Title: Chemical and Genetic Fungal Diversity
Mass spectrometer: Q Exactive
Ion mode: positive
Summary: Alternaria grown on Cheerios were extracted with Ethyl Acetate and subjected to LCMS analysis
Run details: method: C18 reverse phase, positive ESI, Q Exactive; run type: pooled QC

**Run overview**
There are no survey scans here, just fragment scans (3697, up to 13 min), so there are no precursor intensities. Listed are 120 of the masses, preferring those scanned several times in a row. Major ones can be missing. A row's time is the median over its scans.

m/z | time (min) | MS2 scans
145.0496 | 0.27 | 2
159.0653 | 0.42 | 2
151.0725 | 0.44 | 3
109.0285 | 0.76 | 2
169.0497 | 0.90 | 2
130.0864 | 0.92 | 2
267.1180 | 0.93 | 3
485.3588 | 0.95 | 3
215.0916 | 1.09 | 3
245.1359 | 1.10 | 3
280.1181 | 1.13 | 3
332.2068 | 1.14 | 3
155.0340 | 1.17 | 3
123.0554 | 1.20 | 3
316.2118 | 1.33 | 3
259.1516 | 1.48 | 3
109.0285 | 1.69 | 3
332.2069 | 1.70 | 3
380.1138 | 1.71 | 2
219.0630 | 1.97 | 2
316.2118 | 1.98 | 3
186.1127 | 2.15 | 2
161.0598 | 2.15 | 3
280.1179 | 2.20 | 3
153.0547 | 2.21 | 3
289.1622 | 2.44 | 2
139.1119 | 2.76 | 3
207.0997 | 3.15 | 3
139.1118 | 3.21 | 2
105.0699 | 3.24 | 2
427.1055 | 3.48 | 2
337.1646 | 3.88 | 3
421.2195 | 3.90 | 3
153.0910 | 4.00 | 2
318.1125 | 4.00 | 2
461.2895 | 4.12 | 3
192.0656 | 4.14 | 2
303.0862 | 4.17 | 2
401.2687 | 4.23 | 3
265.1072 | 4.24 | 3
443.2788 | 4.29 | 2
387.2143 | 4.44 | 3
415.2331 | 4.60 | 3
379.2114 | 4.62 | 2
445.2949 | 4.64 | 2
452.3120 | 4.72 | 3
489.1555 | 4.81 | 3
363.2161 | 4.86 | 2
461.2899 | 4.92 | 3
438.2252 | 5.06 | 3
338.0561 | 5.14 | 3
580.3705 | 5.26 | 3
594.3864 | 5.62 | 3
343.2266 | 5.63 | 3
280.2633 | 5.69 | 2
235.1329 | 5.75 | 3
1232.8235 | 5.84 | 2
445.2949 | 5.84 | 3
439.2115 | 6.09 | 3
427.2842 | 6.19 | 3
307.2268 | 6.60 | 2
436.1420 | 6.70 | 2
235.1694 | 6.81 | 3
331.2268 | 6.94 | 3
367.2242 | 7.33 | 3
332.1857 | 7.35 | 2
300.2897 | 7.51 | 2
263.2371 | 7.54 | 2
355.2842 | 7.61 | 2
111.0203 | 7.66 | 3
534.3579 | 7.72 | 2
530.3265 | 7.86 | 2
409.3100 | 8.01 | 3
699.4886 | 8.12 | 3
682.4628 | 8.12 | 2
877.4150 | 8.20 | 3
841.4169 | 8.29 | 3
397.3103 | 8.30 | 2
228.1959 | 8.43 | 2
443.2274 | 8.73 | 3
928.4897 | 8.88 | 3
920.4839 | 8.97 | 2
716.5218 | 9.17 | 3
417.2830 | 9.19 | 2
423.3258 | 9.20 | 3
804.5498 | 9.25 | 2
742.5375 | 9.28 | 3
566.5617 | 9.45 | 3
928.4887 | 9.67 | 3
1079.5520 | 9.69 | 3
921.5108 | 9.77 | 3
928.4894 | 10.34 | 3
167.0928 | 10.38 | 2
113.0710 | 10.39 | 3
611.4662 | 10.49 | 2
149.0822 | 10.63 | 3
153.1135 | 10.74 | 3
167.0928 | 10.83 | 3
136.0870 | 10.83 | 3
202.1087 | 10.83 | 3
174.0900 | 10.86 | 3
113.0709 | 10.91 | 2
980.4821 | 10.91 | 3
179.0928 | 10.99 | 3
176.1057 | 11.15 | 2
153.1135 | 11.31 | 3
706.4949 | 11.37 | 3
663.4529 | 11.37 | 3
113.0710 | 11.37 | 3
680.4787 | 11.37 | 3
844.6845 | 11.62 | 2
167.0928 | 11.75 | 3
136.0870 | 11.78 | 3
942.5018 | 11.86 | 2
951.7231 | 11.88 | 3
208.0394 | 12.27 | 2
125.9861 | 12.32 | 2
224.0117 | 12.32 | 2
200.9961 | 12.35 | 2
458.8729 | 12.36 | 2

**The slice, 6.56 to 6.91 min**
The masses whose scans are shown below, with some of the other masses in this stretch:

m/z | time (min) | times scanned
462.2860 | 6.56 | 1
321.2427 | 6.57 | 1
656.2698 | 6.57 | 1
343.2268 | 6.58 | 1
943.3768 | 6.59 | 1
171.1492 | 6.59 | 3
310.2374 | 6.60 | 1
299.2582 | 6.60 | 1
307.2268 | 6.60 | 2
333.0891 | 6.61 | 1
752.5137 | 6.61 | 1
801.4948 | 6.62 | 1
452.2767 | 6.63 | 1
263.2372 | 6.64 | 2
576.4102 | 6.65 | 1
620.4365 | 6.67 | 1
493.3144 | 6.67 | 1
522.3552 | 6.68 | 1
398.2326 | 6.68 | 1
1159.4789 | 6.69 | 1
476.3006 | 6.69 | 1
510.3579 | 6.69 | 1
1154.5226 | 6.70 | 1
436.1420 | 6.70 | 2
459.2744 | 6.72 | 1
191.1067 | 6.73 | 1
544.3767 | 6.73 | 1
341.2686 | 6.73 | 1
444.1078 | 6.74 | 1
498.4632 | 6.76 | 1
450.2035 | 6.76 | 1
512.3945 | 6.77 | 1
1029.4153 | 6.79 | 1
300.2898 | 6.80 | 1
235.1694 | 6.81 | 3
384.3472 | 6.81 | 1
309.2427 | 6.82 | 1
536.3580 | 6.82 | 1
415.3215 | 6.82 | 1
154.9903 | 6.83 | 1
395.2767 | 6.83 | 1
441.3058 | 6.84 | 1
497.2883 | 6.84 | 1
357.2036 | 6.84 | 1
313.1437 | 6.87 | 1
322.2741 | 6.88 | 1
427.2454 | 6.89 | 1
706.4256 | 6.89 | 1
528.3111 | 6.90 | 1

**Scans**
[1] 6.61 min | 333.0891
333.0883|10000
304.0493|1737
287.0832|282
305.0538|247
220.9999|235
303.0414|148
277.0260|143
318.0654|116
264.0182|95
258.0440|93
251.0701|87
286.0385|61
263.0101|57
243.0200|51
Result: Reads as metal adduct ion.

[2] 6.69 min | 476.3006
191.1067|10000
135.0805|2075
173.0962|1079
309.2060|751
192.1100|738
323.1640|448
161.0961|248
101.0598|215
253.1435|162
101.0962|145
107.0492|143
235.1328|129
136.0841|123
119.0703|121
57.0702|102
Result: Likely CCCCOCCOCC(O)COc1ccc(C(C)(C)c2ccc(OCC3CO3)cc2)cc1 (C27H38O6, [M+NH4]+). Likely class: Benzene and substituted derivatives.
Ranked candidates for C27H38O6 [M+NH4]+: CCCCOCCOCC(O)COc1ccc(C(C)(C)c2ccc(OCC3CO3)cc2)cc1 (0.78); not listed (0.22)

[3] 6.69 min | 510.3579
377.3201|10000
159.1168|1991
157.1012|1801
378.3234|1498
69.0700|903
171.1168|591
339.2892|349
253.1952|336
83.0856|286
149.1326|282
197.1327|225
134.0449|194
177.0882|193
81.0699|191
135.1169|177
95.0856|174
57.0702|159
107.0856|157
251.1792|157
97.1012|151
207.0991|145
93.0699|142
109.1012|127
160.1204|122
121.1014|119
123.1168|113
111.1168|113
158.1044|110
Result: Ion formula probably C32H48NO4+.

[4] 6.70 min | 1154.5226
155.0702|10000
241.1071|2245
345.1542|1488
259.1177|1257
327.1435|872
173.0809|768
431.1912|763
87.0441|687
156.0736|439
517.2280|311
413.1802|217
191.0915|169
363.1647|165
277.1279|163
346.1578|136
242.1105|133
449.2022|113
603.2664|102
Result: Ion C52H84NO27+, likely [M+NH4]+ of C52H80O27; structure open. Likely class: Carboxylic acids and derivatives.
Ranked candidates for C52H80O27 [M+NH4]+: CC(O)CC(=O)OC(C)CC(=O)OC(C)CC(=O)OC(C)CC(=O)OC(C)CC(=O)OC(C)CC(=O)OC(C)CC(=O)OC(C)CC(=O)OC(C)CC(=O)OC(C)CC(=O)OC(C)CC(=O)OC(C)CC(=O)OC(C)CC(=O)O (in silico) (0.19); not listed (0.81)

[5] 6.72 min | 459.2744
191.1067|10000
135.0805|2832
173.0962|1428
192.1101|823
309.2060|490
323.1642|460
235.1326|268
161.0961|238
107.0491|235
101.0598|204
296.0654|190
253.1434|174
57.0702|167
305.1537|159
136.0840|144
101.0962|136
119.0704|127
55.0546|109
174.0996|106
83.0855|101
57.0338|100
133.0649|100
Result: Comes out with scan 2, and together they fit one molecule, C27H38O6, as [M+NH4]+ there and [M+H]+ here. Likely CCCCOCCOCC(O)COc1ccc(C(C)(C)c2ccc(OCC3CO3)cc2)cc1 (C27H38O6, [M+H]+).
Ranked candidates for C27H38O6 [M+H]+: CCCCOCCOCC(O)COc1ccc(C(C)(C)c2ccc(OCC3CO3)cc2)cc1 (0.71); not listed (0.29)

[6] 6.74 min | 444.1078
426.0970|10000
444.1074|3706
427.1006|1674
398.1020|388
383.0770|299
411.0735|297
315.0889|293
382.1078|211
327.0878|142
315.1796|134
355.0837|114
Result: Neutral losses: H2O to 426.0970. Ion C25H18NO7+, likely [M+H]+ of C25H17NO7; structure open.
Ranked candidates for C25H17NO7 [M+H]+: COc1ccc2c3c(n(-c4ccc(O)c(C(=O)O)c4)c(=O)c2c1OC)-c1ccccc1C3=O (0.35); not listed (0.65)

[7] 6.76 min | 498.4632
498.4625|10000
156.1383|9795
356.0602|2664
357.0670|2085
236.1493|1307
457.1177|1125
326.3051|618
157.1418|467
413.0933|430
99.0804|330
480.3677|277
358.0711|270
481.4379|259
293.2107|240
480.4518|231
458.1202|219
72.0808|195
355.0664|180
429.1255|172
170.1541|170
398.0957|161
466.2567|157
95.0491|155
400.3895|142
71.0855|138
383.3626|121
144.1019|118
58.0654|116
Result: Ion formula probably C29H60N3O3+.

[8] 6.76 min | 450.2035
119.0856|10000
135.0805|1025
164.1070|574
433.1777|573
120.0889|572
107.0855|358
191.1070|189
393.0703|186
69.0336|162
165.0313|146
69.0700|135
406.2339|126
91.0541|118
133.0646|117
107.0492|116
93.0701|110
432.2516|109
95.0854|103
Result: Ion formula probably C25H33KNO4+. This ion alone may not settle the call.

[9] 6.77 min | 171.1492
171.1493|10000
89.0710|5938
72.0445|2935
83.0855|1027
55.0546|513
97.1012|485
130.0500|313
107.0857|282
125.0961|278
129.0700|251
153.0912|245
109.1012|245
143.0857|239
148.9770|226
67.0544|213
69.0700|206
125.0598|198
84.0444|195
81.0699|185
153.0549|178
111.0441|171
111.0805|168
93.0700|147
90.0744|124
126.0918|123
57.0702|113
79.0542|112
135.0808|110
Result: [M+H]+ of C9H18N2O; best candidate, uncertain: 3-Cyclohexyl-1,1-dimethylurea, CN(C)C(=O)NC1CCCCC1.
Ranked candidates for C9H18N2O [M+H]+: 3-Cyclohexyl-1,1-dimethylurea, CN(C)C(=O)NC1CCCCC1 (0.63); not listed (0.37)

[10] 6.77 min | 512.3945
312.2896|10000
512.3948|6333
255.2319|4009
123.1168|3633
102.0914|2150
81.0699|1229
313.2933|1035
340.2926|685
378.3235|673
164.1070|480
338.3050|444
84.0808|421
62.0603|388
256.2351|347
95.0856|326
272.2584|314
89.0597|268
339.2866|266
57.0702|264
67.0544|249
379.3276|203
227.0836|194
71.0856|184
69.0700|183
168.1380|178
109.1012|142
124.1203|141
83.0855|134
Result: Ion C29H54NO6+, likely [M+H]+ of C29H53NO6; structure open.
Ranked candidates for C29H53NO6 [M+H]+: CCCCCCCCCCCCCC(=O)OCCN1C(C)(C)CC(OC(=O)CCC(=O)O)CC1(C)C (in silico) (0.17); not listed (0.83)

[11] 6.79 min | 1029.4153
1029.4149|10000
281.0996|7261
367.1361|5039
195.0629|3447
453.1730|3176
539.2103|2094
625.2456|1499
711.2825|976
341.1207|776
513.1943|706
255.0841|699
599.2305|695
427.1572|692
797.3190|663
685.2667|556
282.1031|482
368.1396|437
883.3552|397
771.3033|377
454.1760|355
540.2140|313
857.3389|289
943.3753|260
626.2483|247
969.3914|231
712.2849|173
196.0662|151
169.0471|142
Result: Ion C46H70NaO24+, likely [M+Na]+ of C46H70O24; structure open.
Ranked candidates for C46H70O24 [M+Na]+: CC(=O)OC(C)CC(=O)OC(C)CC(=O)OC(C)CC(=O)OC(C)CC(=O)OC(C)CC(=O)OC(C)CC(=O)OC(C)CC(=O)OC(C)CC(=O)OC(C)CC(=O)OC(C)CC(=O)OC(C)CC(=O)O (in silico) (0.22); not listed (0.78)

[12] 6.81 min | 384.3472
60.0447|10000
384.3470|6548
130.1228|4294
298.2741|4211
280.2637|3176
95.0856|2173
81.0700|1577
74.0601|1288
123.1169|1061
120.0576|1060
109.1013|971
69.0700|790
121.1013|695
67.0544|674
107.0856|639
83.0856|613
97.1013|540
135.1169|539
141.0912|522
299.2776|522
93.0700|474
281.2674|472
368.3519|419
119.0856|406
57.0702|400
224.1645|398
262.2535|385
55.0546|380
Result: Tentatively the lipid Cer 23:1;O2 (C23H45NO3, [M+H]+).

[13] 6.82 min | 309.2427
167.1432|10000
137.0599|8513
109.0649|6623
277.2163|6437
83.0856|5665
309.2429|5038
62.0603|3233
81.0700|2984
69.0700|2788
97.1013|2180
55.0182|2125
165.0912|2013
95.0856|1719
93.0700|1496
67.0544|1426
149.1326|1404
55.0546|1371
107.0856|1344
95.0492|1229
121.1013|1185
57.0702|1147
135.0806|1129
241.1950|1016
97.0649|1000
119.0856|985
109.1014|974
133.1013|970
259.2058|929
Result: Neutral losses: CH4O to 277.2163. Ion C19H33O3+, likely [M+H]+ of C19H32O3; structure open.

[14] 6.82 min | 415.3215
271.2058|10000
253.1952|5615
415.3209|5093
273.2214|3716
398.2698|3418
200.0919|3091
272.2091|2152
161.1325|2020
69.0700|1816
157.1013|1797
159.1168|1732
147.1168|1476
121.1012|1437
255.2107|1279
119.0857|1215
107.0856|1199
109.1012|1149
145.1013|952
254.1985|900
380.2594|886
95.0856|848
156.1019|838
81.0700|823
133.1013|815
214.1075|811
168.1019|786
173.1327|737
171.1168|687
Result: [M+H]+ of C27H42O3; best candidate, uncertain: diosgenin, CC1CCC2(OC1)OC1CC3C4CC=C5CC(O)CCC5(C)C4CCC3(C)C1C2C.
Ranked candidates for C27H42O3 [M+H]+: diosgenin, CC1CCC2(OC1)OC1CC3C4CC=C5CC(O)CCC5(C)C4CCC3(C)C1C2C (0.52); CC1CCC2(OC1)OC1CC3C4CC(O)C5CC=CCC5(C)C4CCC3(C)C1C2C (0.05); Pseudodiosgenin, CC1=C(CCC(C)CO)OC2CC3C4CC=C5CC(O)CCC5(C)C4CCC3(C)C12 (0.04); not listed (0.39)

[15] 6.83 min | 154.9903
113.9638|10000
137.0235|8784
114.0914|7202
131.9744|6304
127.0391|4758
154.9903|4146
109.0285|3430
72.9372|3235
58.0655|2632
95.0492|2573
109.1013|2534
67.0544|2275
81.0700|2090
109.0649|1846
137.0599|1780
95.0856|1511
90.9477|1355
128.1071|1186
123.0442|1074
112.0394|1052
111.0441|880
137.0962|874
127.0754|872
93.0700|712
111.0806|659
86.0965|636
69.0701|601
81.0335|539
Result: Reads as iron adduct ion (FeC4H7N2O+).

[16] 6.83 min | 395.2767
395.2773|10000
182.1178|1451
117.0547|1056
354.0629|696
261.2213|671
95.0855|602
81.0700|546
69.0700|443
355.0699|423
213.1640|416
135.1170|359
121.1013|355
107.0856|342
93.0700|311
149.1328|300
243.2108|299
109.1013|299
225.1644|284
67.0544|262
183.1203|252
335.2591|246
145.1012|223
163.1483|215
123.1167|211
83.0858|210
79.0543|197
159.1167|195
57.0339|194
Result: Ion formula probably C21H40NaO5+. This scan alone may not settle the call.

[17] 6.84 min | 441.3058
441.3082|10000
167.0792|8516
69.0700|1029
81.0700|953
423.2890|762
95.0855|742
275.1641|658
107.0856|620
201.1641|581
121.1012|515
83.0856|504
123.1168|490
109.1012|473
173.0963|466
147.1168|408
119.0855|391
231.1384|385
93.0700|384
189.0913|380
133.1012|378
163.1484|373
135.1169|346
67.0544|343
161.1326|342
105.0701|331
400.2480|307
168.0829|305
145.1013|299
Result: Ion formula probably C22H41N4O5+. This spectrum alone may not be enough to confirm it.

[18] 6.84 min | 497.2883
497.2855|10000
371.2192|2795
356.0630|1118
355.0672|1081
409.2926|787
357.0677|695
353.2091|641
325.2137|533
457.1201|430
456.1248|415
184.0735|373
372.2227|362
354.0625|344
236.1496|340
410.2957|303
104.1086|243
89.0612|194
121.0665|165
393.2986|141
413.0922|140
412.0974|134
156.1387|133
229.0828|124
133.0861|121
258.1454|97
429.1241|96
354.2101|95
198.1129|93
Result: Ion formula probably C28H42NaO6+. This scan alone may not settle the call.

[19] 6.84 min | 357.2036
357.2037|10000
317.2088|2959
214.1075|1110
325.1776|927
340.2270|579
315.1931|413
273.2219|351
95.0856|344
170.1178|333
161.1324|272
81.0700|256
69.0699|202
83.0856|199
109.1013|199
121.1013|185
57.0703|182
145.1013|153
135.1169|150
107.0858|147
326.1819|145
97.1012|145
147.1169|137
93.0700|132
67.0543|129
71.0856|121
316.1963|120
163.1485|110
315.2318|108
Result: Neutral losses: CH4O to 325.1776, C2H2O to 315.1931. Ion C20H30NaO4+, likely [M+Na]+ of C20H30O4; structure open.

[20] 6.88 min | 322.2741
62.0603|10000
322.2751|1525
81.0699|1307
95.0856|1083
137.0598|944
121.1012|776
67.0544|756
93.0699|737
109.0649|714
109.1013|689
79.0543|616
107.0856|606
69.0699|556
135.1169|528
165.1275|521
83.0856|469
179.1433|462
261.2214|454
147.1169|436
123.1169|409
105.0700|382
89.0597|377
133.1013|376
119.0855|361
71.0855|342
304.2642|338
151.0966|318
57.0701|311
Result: Tentatively the lipid NAE 18:3 (C20H35NO2, [M+H]+).

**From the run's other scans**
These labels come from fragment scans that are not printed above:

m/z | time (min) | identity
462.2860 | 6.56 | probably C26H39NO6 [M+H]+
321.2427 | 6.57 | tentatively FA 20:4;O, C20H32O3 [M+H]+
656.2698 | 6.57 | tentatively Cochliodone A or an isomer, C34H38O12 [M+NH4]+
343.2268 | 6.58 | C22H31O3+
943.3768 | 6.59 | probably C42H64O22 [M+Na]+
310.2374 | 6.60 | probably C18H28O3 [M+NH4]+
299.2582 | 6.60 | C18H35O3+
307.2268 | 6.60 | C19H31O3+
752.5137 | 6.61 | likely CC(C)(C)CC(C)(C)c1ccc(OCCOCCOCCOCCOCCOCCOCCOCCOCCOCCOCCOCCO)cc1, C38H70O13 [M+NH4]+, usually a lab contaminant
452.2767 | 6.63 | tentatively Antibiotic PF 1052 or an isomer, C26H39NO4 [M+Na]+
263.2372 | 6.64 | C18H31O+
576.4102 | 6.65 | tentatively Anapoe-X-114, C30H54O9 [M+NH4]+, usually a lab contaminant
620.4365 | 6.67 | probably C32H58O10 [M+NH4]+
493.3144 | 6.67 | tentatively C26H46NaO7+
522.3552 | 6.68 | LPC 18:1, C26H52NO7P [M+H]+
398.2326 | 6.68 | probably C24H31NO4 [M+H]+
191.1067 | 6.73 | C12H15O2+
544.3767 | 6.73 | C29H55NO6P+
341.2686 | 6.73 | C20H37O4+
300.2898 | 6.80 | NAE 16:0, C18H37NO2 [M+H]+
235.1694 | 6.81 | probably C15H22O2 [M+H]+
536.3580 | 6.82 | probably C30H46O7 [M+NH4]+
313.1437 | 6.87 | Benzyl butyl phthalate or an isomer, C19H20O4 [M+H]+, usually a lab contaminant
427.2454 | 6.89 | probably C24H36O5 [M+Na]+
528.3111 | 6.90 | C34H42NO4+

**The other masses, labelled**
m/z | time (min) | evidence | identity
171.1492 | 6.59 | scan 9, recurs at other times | tentatively 3-Cyclohexyl-1,1-dimethylurea, C9H18N2O [M+H]+ (perhaps background, or a peak's tail)
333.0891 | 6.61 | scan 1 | probably a metal adduct ion
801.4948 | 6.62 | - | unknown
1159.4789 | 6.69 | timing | probably [M+Na]+ of the molecule that gives 1154.5226 (C52H80O27)
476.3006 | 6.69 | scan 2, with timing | probably [M+NH4]+ of the molecule that gives 459.2744 (C27H38O6), usually a lab contaminant
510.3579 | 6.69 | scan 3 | tentatively C32H48NO4+
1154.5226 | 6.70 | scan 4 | probably C52H80O27 [M+NH4]+
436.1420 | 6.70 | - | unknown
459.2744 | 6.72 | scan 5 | likely CCCCOCCOCC(O)COc1ccc(C(C)(C)c2ccc(OCC3CO3)cc2)cc1, C27H38O6 [M+H]+, usually a lab contaminant
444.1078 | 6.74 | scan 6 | probably C25H17NO7 [M+H]+
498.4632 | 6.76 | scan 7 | tentatively C29H60N3O3+
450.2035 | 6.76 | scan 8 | tentatively C25H33KNO4+
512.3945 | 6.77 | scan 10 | probably C29H53NO6 [M+H]+
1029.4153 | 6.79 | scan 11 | probably C46H70O24 [M+Na]+
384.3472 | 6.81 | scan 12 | tentatively Cer 23:1;O2, C23H45NO3 [M+H]+
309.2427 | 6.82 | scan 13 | probably C19H32O3 [M+H]+
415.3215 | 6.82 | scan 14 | tentatively diosgenin, C27H42O3 [M+H]+
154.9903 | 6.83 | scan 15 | probably an iron adduct ion
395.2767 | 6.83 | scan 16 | tentatively C21H40NaO5+
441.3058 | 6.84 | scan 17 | tentatively C22H41N4O5+
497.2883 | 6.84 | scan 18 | tentatively C28H42NaO6+
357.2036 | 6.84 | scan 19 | probably C20H30O4 [M+Na]+
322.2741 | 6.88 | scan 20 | tentatively NAE 18:3, C20H35NO2 [M+H]+
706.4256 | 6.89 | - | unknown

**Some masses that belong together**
- At 6.70 min, 2 masses probably come from one molecule, C52H80O27: 1154.5226 [M+NH4]+ and 1159.4789 [M+Na]+.
- At 6.72 min, 2 masses probably come from one molecule, likely CCCCOCCOCC(O)COc1ccc(C(C)(C)c2ccc(OCC3CO3)cc2)cc1 (C27H38O6), usually a lab contaminant: 459.2744 [M+H]+ and 476.3006 [M+NH4]+.